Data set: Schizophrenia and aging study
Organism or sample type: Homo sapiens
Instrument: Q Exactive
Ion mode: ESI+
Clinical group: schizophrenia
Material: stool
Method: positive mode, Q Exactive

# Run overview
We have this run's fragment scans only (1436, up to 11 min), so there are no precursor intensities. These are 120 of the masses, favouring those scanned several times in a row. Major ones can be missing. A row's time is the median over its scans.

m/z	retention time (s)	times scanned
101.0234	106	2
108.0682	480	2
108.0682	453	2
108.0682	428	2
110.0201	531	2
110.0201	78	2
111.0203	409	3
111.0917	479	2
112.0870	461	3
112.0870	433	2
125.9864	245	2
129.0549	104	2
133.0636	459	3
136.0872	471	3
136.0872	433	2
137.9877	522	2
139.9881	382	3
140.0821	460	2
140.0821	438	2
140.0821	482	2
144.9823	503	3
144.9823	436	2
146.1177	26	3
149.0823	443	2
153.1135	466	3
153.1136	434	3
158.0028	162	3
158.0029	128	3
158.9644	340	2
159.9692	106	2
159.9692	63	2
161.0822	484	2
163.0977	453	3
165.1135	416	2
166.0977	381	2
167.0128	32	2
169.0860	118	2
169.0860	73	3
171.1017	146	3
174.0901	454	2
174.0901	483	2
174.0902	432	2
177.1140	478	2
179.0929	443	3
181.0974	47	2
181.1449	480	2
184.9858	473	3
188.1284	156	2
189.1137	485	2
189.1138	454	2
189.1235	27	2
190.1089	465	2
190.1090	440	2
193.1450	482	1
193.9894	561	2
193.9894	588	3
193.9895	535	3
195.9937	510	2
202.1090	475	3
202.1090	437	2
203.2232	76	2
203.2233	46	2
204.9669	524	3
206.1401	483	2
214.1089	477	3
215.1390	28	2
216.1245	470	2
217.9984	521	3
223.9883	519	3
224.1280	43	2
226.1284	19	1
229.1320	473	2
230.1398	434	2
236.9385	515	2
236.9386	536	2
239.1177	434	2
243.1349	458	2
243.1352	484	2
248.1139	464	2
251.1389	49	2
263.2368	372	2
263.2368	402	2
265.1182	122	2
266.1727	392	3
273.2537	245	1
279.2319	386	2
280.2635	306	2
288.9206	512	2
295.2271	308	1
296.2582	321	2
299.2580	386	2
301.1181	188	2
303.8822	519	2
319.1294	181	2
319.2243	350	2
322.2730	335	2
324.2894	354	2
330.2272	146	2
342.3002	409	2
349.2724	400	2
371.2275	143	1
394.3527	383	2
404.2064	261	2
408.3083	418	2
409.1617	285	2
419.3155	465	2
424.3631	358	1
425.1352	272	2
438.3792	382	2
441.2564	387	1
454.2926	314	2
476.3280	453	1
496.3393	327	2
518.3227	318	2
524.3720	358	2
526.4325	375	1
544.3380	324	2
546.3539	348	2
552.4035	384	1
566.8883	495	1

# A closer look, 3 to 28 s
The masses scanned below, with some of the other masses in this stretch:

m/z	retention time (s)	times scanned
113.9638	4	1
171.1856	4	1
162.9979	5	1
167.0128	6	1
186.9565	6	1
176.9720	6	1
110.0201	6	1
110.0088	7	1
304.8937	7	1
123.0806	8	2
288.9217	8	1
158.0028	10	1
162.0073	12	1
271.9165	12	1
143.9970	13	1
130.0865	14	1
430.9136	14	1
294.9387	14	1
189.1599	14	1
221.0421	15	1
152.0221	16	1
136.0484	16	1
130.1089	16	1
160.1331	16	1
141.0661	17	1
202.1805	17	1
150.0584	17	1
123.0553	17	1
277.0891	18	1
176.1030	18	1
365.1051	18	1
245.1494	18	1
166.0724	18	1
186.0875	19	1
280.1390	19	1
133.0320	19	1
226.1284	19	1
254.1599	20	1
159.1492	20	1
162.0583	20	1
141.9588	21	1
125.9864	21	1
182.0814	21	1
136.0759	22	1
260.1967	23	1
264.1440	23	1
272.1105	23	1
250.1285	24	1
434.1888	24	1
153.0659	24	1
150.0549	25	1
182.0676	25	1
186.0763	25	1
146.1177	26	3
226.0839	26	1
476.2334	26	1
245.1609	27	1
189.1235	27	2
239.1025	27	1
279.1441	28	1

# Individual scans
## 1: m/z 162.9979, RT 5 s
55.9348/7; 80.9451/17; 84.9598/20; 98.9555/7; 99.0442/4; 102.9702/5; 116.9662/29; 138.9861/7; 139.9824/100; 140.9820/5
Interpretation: Reads as inorganic or metal-containing ion.

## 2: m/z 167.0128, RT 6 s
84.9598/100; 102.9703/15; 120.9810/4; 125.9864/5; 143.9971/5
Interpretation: Reads as inorganic or metal-containing ion.

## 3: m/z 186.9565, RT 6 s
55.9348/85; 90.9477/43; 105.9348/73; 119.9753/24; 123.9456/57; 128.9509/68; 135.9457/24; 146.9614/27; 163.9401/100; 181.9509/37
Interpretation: Reads as inorganic or metal-containing ion.

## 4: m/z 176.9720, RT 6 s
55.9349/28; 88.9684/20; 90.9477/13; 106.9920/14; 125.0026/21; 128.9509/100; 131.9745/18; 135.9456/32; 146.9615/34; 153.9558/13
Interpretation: Reads as inorganic or metal-containing ion.

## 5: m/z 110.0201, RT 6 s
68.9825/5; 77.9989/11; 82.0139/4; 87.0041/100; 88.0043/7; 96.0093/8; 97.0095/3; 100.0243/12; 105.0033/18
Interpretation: Reads as inorganic or metal-containing ion.

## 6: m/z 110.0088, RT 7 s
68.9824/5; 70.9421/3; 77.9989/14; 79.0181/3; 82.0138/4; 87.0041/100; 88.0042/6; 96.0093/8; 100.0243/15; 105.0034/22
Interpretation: Reads as magnesium adduct ion (MgC3H4NO2+).

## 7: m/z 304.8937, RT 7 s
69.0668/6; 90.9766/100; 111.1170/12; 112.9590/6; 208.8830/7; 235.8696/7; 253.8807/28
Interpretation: Reads as inorganic or metal-containing ion.

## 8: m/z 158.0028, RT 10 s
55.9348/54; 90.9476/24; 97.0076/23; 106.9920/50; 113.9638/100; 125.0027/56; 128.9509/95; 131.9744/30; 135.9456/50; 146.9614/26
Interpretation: Reads as inorganic or metal-containing ion.

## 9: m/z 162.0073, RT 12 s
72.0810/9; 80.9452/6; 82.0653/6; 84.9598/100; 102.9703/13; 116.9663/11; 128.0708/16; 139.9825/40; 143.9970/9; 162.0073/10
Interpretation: Reads as inorganic or metal-containing ion.

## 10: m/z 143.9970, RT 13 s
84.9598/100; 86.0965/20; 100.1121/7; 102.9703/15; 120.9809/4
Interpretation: Reads as inorganic or metal-containing ion. This scan alone may not settle the call.

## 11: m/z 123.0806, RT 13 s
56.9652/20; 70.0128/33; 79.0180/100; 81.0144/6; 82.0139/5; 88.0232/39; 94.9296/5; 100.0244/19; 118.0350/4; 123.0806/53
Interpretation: C8H11O+; most likely C8H10O as [M+H]+. No structure assigned.

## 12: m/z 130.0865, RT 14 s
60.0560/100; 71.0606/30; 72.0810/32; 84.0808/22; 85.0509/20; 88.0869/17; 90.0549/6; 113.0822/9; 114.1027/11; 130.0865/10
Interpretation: Tentative composition C6H12NO2+. This scan alone may not settle the call.
Peaks:
- 72.0810 = C4H10N+
- 84.0808 = C5H10N+
- 90.0549 = C3H8NO2+
- 130.0865 = C6H12NO2+ (precursor)

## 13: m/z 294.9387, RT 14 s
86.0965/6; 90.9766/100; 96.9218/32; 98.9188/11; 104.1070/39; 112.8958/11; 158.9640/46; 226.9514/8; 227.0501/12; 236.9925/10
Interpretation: Reads as salt cluster ion.

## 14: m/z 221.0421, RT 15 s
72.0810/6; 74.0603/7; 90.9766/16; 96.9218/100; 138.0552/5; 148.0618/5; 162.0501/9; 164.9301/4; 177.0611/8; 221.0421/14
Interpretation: Tentative composition C9H10NaO5+. This ion alone may not settle the call. Some main peaks are unassigned, so the spectrum may be mixed.

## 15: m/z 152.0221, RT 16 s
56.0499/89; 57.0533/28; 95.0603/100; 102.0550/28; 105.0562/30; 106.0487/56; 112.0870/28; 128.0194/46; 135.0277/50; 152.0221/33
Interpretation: Tentative composition C4H7KN3O+. This ion alone may not settle the call. Some main peaks are unassigned, so the spectrum may be mixed.

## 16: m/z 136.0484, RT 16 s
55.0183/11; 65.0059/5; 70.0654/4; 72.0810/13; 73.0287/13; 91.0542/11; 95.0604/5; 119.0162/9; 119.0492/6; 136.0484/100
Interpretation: Tentative composition C4H7N3NaO+. This ion alone may not settle the call.

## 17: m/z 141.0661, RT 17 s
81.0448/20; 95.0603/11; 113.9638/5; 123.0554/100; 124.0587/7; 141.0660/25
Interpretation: Tentatively imidazole propionate, O=C(O)CCc1c[nH]cn1 (C6H8N2O2, [M+H]+). Likely class: Azoles.
Structure candidates for C6H8N2O2 [M+H]+, most likely first:
- imidazole propionate, O=C(O)CCc1c[nH]cn1, p=0.53
- 2-(1,2-dihydropyrazin-2-yl)acetic acid, O=C(O)CC1C=NC=CN1, p=0.05
- something else, p=0.42
Peaks:
- 81.0448 = C4H5N2+
- 95.0603 = C5H7N2+
- 123.0554 = C6H7N2O+
- 141.0660 = C6H9N2O2+ (precursor)

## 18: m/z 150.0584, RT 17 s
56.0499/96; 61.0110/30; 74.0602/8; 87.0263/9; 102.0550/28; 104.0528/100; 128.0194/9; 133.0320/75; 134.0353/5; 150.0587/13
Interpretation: [M+H]+, C5H11NO2S, CSCCC(N)C(=O)O, Methionine [level 2]. (Carboxylic acids and derivatives).
Peaks:
- 56.0499 = C3H6N+
- 61.0110 = C2H5S+
- 74.0602 = C3H8NO+
- 87.0263 = C4H7S+
- 102.0550 = C4H8NO2+
- 104.0528 = C4H10NS+
- 133.0320 = C5H9O2S+
- 150.0587 = C5H12NO2S+ (precursor)

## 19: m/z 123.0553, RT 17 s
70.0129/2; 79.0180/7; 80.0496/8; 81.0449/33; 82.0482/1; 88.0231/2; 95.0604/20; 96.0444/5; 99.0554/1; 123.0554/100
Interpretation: Comes out with scan 17, and together they fit one molecule, C6H8N2O2, as [M+H]+ there and [M+H-H2O]+ here. The ion is then C6H7N2O+.
Structure candidates, most likely first:
- 2-Acetylpyrazine, CC(=O)c1cnccn1 as [M+H]+, p=0.40
- imidazole propionate, O=C(O)CCc1c[nH]cn1 as [M+H-H2O]+, p=0.07
- something else, p=0.53
Peaks:
- 79.0180 = C5H3O+
- 80.0496 = C5H6N+
- 81.0449 = C4H5N2+
- 95.0604 = C5H7N2+
- 96.0444 = C5H6NO+
- 123.0554 = C6H7N2O+ (precursor)

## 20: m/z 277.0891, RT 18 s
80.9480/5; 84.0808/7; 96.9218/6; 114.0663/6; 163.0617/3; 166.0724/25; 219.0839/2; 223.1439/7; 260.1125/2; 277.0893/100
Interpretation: By mass alone: 114.0663 C4H8N3O+, 84.0808 C5H10N+.

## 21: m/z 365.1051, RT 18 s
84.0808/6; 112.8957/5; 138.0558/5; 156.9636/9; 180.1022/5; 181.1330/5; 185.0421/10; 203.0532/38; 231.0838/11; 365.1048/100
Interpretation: Mass differences fit C6H10O5 to 203.0532, C6H12O6 to 185.0421. By mass alone: 84.0808 C5H10N+.

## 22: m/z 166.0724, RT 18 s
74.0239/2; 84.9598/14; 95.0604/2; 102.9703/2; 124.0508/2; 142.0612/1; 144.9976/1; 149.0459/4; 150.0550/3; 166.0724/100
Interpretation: C6H8N5O+; most likely C6H7N5O as [M+H]+. No structure assigned.

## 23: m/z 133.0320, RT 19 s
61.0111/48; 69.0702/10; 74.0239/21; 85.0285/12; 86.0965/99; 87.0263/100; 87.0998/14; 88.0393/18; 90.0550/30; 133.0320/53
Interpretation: Elutes with scan 18, and together they fit one molecule, C5H11NO2S, as [M+H]+ there and [M+H-NH3]+ here. From this scan alone: Mass differences fit CH2O2 to 87.0263, CH4S to 85.0285. By mass alone: 85.0285 C4H5O2+, 69.0702 C5H9+.

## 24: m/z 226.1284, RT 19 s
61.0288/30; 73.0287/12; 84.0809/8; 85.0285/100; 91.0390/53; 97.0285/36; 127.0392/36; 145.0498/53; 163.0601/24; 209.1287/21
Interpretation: Tentatively Eleutheroside C, CCOC1OC(CO)C(O)C(O)C1O or a related isomer (C8H16O6, [M+NH4]+). Likely class: Organooxygen compounds.
Peaks:
- 61.0288 = C2H5O2+
- 73.0287 = C3H5O2+
- 85.0285 = C4H5O2+
- 91.0390 = C3H7O3+
- 97.0285 = C5H5O2+
- 127.0392 = C6H7O3+
- 145.0498 = C6H9O4+
- 163.0601 = C6H11O5+

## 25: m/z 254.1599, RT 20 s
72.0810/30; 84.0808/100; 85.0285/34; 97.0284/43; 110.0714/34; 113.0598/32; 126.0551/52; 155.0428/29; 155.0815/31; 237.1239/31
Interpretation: Tentative composition C10H24NO6+.
Peaks:
- 72.0810 = C4H10N+
- 84.0808 = C5H10N+
- 85.0285 = C4H5O2+
- 97.0284 = C5H5O2+
- 113.0598 = C6H9O2+
- 126.0551 = C6H8NO2+

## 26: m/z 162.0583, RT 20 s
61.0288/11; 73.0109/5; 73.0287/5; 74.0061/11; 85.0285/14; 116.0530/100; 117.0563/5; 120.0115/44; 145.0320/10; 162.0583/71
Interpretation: Tentatively S-allyl-L-cysteine, C=CCSCC(N)C(=O)O (C6H11NO2S, [M+H]+). Likely class: Carboxylic acids and derivatives.
Structure candidates for C6H11NO2S [M+H]+, most likely first:
- S-allyl-L-cysteine, C=CCSCC(N)C(=O)O, p=0.56
- 6-methylthiomorpholine-3-carboxylic acid, CC1CNC(C(=O)O)CS1, p=0.05
- 5-methylthiomorpholine-3-carboxylic acid, CC1CSCC(C(=O)O)N1, p=0.03
- something else, p=0.36
Peaks:
- 61.0288 = C2H5O2+
- 73.0109 = C3H5S+
- 73.0287 = C3H5O2+
- 74.0061 = C2H4NS+
- 85.0285 = C4H5O2+
- 116.0530 = C5H10NS+
- 120.0115 = C3H6NO2S+
- 145.0320 = C6H9O2S+
- 162.0583 = C6H12NO2S+ (precursor)

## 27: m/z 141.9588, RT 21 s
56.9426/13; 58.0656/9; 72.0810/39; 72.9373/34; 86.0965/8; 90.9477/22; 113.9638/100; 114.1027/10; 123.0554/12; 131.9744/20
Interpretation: Reads as inorganic or metal-containing ion.

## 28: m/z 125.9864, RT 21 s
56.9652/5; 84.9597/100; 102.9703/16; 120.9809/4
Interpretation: Reads as calcium adduct ion (CaC3H4NO2+).

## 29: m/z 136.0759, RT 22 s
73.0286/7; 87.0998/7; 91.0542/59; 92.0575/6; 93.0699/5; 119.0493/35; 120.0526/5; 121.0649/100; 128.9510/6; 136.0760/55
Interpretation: Composition C8H10NO+; not identified further. May be an in-source fragment.

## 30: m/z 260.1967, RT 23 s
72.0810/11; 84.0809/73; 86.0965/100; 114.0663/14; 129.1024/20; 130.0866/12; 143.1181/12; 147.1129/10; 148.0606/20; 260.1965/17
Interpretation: C12H26N3O3+; most likely C12H25N3O3 as [M+H]+. No structure assigned. Likely class: Carboxylic acids and derivatives.
Structure candidates for C12H25N3O3 [M+H]+, most likely first:
- isoleucyl-lysine, CCC(C)C(N)C(=O)NC(CCCCN)C(=O)O, p=0.17
- leucyllysine, CC(C)CC(N)C(=O)NC(CCCCN)C(=O)O, p=0.10
- H-Lys-Leu-OH, CC(C)CC(NC(=O)C(N)CCCCN)C(=O)O, p=0.04
- Lysyl-Isoleucine, CCC(C)C(NC(=O)C(N)CCCCN)C(=O)O, p=0.04
- something else, p=0.65
Peaks:
- 72.0810 = C4H10N+
- 84.0809 = C5H10N+
- 86.0965 = C5H12N+
- 114.0663 = C4H8N3O+
- 129.1024 = C6H13N2O+
- 130.0866 = C6H12NO2+
- 143.1181 = C7H15N2O+
- 147.1129 = C6H15N2O2+
- 260.1965 = C12H26N3O3+ (precursor)

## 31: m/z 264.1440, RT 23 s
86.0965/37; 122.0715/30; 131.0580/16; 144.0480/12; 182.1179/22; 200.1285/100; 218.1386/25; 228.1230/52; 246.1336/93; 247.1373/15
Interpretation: C11H22NO6+; most likely C11H21NO6 as [M+H]+. No structure assigned. Likely class: Carboxylic acids and derivatives.
Structure candidates for C11H21NO6 [M+H]+, most likely first:
- CC(C)CC(NCC(=O)C(O)C(O)CO)C(=O)O, p=0.19
- CC(C)CC(NCC1(O)OCC(O)C1O)C(=O)O (in silico), p=0.06
- something else, p=0.75
Peaks:
- 86.0965 = C5H12N+
- 182.1179 = C10H16NO2+
- 200.1285 = C10H18NO3+
- 218.1386 = C10H20NO4+
- 228.1230 = C11H18NO4+
- 246.1336 = C11H20NO5+

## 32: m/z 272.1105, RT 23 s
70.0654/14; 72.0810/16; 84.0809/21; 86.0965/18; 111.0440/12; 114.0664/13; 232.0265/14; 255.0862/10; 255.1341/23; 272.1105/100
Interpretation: Composition C10H19NNaO6+; not identified further. This ion alone may not settle the call.

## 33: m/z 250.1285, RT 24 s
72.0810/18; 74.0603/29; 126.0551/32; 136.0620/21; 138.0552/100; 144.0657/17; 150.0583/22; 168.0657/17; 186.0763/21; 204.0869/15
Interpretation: Tentatively CCOC1OC(CO)C(O)C(O)C1NC(C)=O (C10H19NO6, [M+H]+). Likely class: Organooxygen compounds.
Structure candidates for C10H19NO6 [M+H]+, most likely first:
- CCOC1OC(CO)C(O)C(O)C1NC(C)=O, p=0.60
- something else, p=0.40
Peaks:
- 72.0810 = C4H10N+
- 74.0603 = C3H8NO+
- 126.0551 = C6H8NO2+
- 138.0552 = C7H8NO2+
- 144.0657 = C6H10NO3+
- 168.0657 = C8H10NO3+
- 186.0763 = C8H12NO4+
- 204.0869 = C8H14NO5+

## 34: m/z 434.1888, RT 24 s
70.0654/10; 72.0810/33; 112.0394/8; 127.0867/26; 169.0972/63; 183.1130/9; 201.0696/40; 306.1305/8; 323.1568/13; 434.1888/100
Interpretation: C17H32N5O4S2+; most likely C17H31N5O4S2 as [M+H]+. No structure assigned. Likely class: Carboxylic acids and derivatives.
Peaks:
- 70.0654 = C4H8N+
- 72.0810 = C4H10N+
- 112.0394 = C5H6NO2+
- 127.0867 = C6H11N2O+
- 169.0972 = C8H13N2O2+
- 183.1130 = C9H15N2O2+
- 306.1305 = C12H24N3O2S2+
- 323.1568 = C12H27N4O2S2+
- 434.1888 = C17H32N5O4S2+ (precursor)

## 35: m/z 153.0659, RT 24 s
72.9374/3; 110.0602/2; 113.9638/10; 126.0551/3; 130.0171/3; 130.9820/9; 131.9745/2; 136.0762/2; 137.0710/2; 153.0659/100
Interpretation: C7H9N2O2+; most likely C7H8N2O2 as [M+H]+. No structure assigned.

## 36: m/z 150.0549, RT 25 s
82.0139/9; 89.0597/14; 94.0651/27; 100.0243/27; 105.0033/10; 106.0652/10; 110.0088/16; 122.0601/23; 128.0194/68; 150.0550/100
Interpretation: Tentative composition C8H8NO2+.

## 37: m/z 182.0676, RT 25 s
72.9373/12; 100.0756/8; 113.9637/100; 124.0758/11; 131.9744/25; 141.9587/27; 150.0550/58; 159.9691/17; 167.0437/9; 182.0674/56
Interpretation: By mass alone: 124.0758 C7H10NO+, 100.0756 C5H10NO+.

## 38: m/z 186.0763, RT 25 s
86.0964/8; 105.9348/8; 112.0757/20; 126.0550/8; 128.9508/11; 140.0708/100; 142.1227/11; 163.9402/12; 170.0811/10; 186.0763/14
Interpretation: Composition C8H12NO4+; not identified further. This scan alone may not settle the call.
Structure candidates for C8H11NO4 [M+H]+, most likely first:
- 1-(2-oxopropanoyl)pyrrolidine-2-carboxylic acid, CC(=O)C(=O)N1CCCC1C(=O)O, p=0.13
- something else, p=0.87
Peaks:
- 86.0964 = C5H12N+
- 112.0757 = C6H10NO+
- 126.0550 = C6H8NO2+
- 140.0708 = C7H10NO2+
- 186.0763 = C8H12NO4+ (precursor)

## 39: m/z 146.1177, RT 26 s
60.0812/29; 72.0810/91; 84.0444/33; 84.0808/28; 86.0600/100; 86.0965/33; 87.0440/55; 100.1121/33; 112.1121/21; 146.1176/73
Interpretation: Composition C7H16NO2+; not identified further.
Peaks:
- 60.0812 = C3H10N+
- 72.0810 = C4H10N+
- 84.0444 = C4H6NO+
- 84.0808 = C5H10N+
- 86.0600 = C4H8NO+
- 86.0965 = C5H12N+
- 87.0440 = C4H7O2+
- 100.1121 = C6H14N+
- 146.1176 = C7H16NO2+ (precursor)

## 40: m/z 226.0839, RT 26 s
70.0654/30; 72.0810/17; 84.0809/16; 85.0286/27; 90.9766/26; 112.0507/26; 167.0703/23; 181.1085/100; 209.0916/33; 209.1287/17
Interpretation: Tentative composition C9H17KNO3+. This ion alone may not settle the call.

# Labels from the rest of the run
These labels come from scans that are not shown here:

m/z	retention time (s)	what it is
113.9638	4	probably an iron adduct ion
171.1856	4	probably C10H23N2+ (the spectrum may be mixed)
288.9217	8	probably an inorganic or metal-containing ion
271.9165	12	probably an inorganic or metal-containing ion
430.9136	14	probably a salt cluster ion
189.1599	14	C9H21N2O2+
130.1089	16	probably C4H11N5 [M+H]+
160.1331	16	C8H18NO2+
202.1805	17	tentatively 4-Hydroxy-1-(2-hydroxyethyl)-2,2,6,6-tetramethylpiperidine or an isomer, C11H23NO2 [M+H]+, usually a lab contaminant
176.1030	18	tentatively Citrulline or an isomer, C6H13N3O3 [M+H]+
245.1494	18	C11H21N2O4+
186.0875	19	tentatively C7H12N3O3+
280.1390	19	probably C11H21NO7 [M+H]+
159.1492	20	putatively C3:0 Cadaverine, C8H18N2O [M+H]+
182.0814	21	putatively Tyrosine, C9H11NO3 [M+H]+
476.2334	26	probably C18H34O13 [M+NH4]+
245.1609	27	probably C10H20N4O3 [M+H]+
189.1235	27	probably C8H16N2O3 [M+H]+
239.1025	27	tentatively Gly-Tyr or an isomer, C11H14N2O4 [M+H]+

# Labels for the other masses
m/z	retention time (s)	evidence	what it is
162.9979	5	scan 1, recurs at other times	probably an inorganic or metal-containing ion (perhaps background, or a peak's tail)
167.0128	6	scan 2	probably an inorganic or metal-containing ion
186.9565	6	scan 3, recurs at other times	probably an inorganic or metal-containing ion (perhaps background, or a peak's tail)
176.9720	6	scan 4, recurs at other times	probably an inorganic or metal-containing ion (perhaps background, or a peak's tail)
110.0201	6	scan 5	probably an inorganic or metal-containing ion
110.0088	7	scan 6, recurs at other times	probably a magnesium adduct ion (perhaps background, or a peak's tail)
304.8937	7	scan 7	probably an inorganic or metal-containing ion
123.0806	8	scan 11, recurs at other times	probably C8H10O [M+H]+ (perhaps background, or a peak's tail)
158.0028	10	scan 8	probably an inorganic or metal-containing ion
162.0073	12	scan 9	probably an inorganic or metal-containing ion
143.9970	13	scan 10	probably an inorganic or metal-containing ion
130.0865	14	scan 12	tentatively C6H12NO2+
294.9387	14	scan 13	probably a salt cluster ion
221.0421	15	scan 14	tentatively C9H10NaO5+ (the spectrum may be mixed)
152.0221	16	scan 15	tentatively C4H7KN3O+ (the spectrum may be mixed)
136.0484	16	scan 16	tentatively C4H7N3NaO+
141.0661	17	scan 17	tentatively imidazole propionate, C6H8N2O2 [M+H]+
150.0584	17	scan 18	putatively Methionine, C5H11NO2S [M+H]+
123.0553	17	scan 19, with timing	probably [M+H-H2O]+ of the molecule that gives 141.0661 (tentatively imidazole propionate)
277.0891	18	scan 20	unknown
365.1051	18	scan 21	unknown
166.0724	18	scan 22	probably C6H7N5O [M+H]+
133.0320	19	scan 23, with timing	probably [M+H-NH3]+ of the molecule that gives 150.0584 (putatively Methionine)
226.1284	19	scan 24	tentatively Eleutheroside C or an isomer, C8H16O6 [M+NH4]+
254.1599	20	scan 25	tentatively C10H24NO6+
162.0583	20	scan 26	tentatively S-allyl-L-cysteine, C6H11NO2S [M+H]+
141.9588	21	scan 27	probably an inorganic or metal-containing ion
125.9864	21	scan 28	probably a calcium adduct ion
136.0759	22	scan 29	probably C8H10NO+
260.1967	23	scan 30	probably C12H25N3O3 [M+H]+
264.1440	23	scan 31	probably C11H21NO6 [M+H]+
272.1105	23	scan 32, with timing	probably [M+Na]+ of the molecule that gives 250.1285 (tentatively CCOC1OC(CO)C(O)C(O)C1NC(C)=O)
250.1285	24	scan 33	tentatively CCOC1OC(CO)C(O)C(O)C1NC(C)=O, C10H19NO6 [M+H]+
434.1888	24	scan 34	probably C17H31N5O4S2 [M+H]+
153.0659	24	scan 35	probably C7H8N2O2 [M+H]+
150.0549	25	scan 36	tentatively C8H8NO2+
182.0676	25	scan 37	unknown
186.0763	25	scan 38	probably C8H12NO4+
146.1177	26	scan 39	C7H16NO2+
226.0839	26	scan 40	tentatively C9H17KNO3+
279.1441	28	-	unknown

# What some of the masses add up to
- At 17 s, 2 masses probably come from one molecule, tentatively imidazole propionate (C6H8N2O2): 141.0661 [M+H]+ and 123.0553 [M+H-H2O]+.
- At 17 s, 2 masses probably come from one molecule, putatively Methionine (C5H11NO2S): 150.0584 [M+H]+ and 133.0320 [M+H-NH3]+.
- At 24 s, 2 masses probably come from one molecule, tentatively CCOC1OC(CO)C(O)C(O)C1NC(C)=O (C10H19NO6): 250.1285 [M+H]+ and 272.1105 [M+Na]+.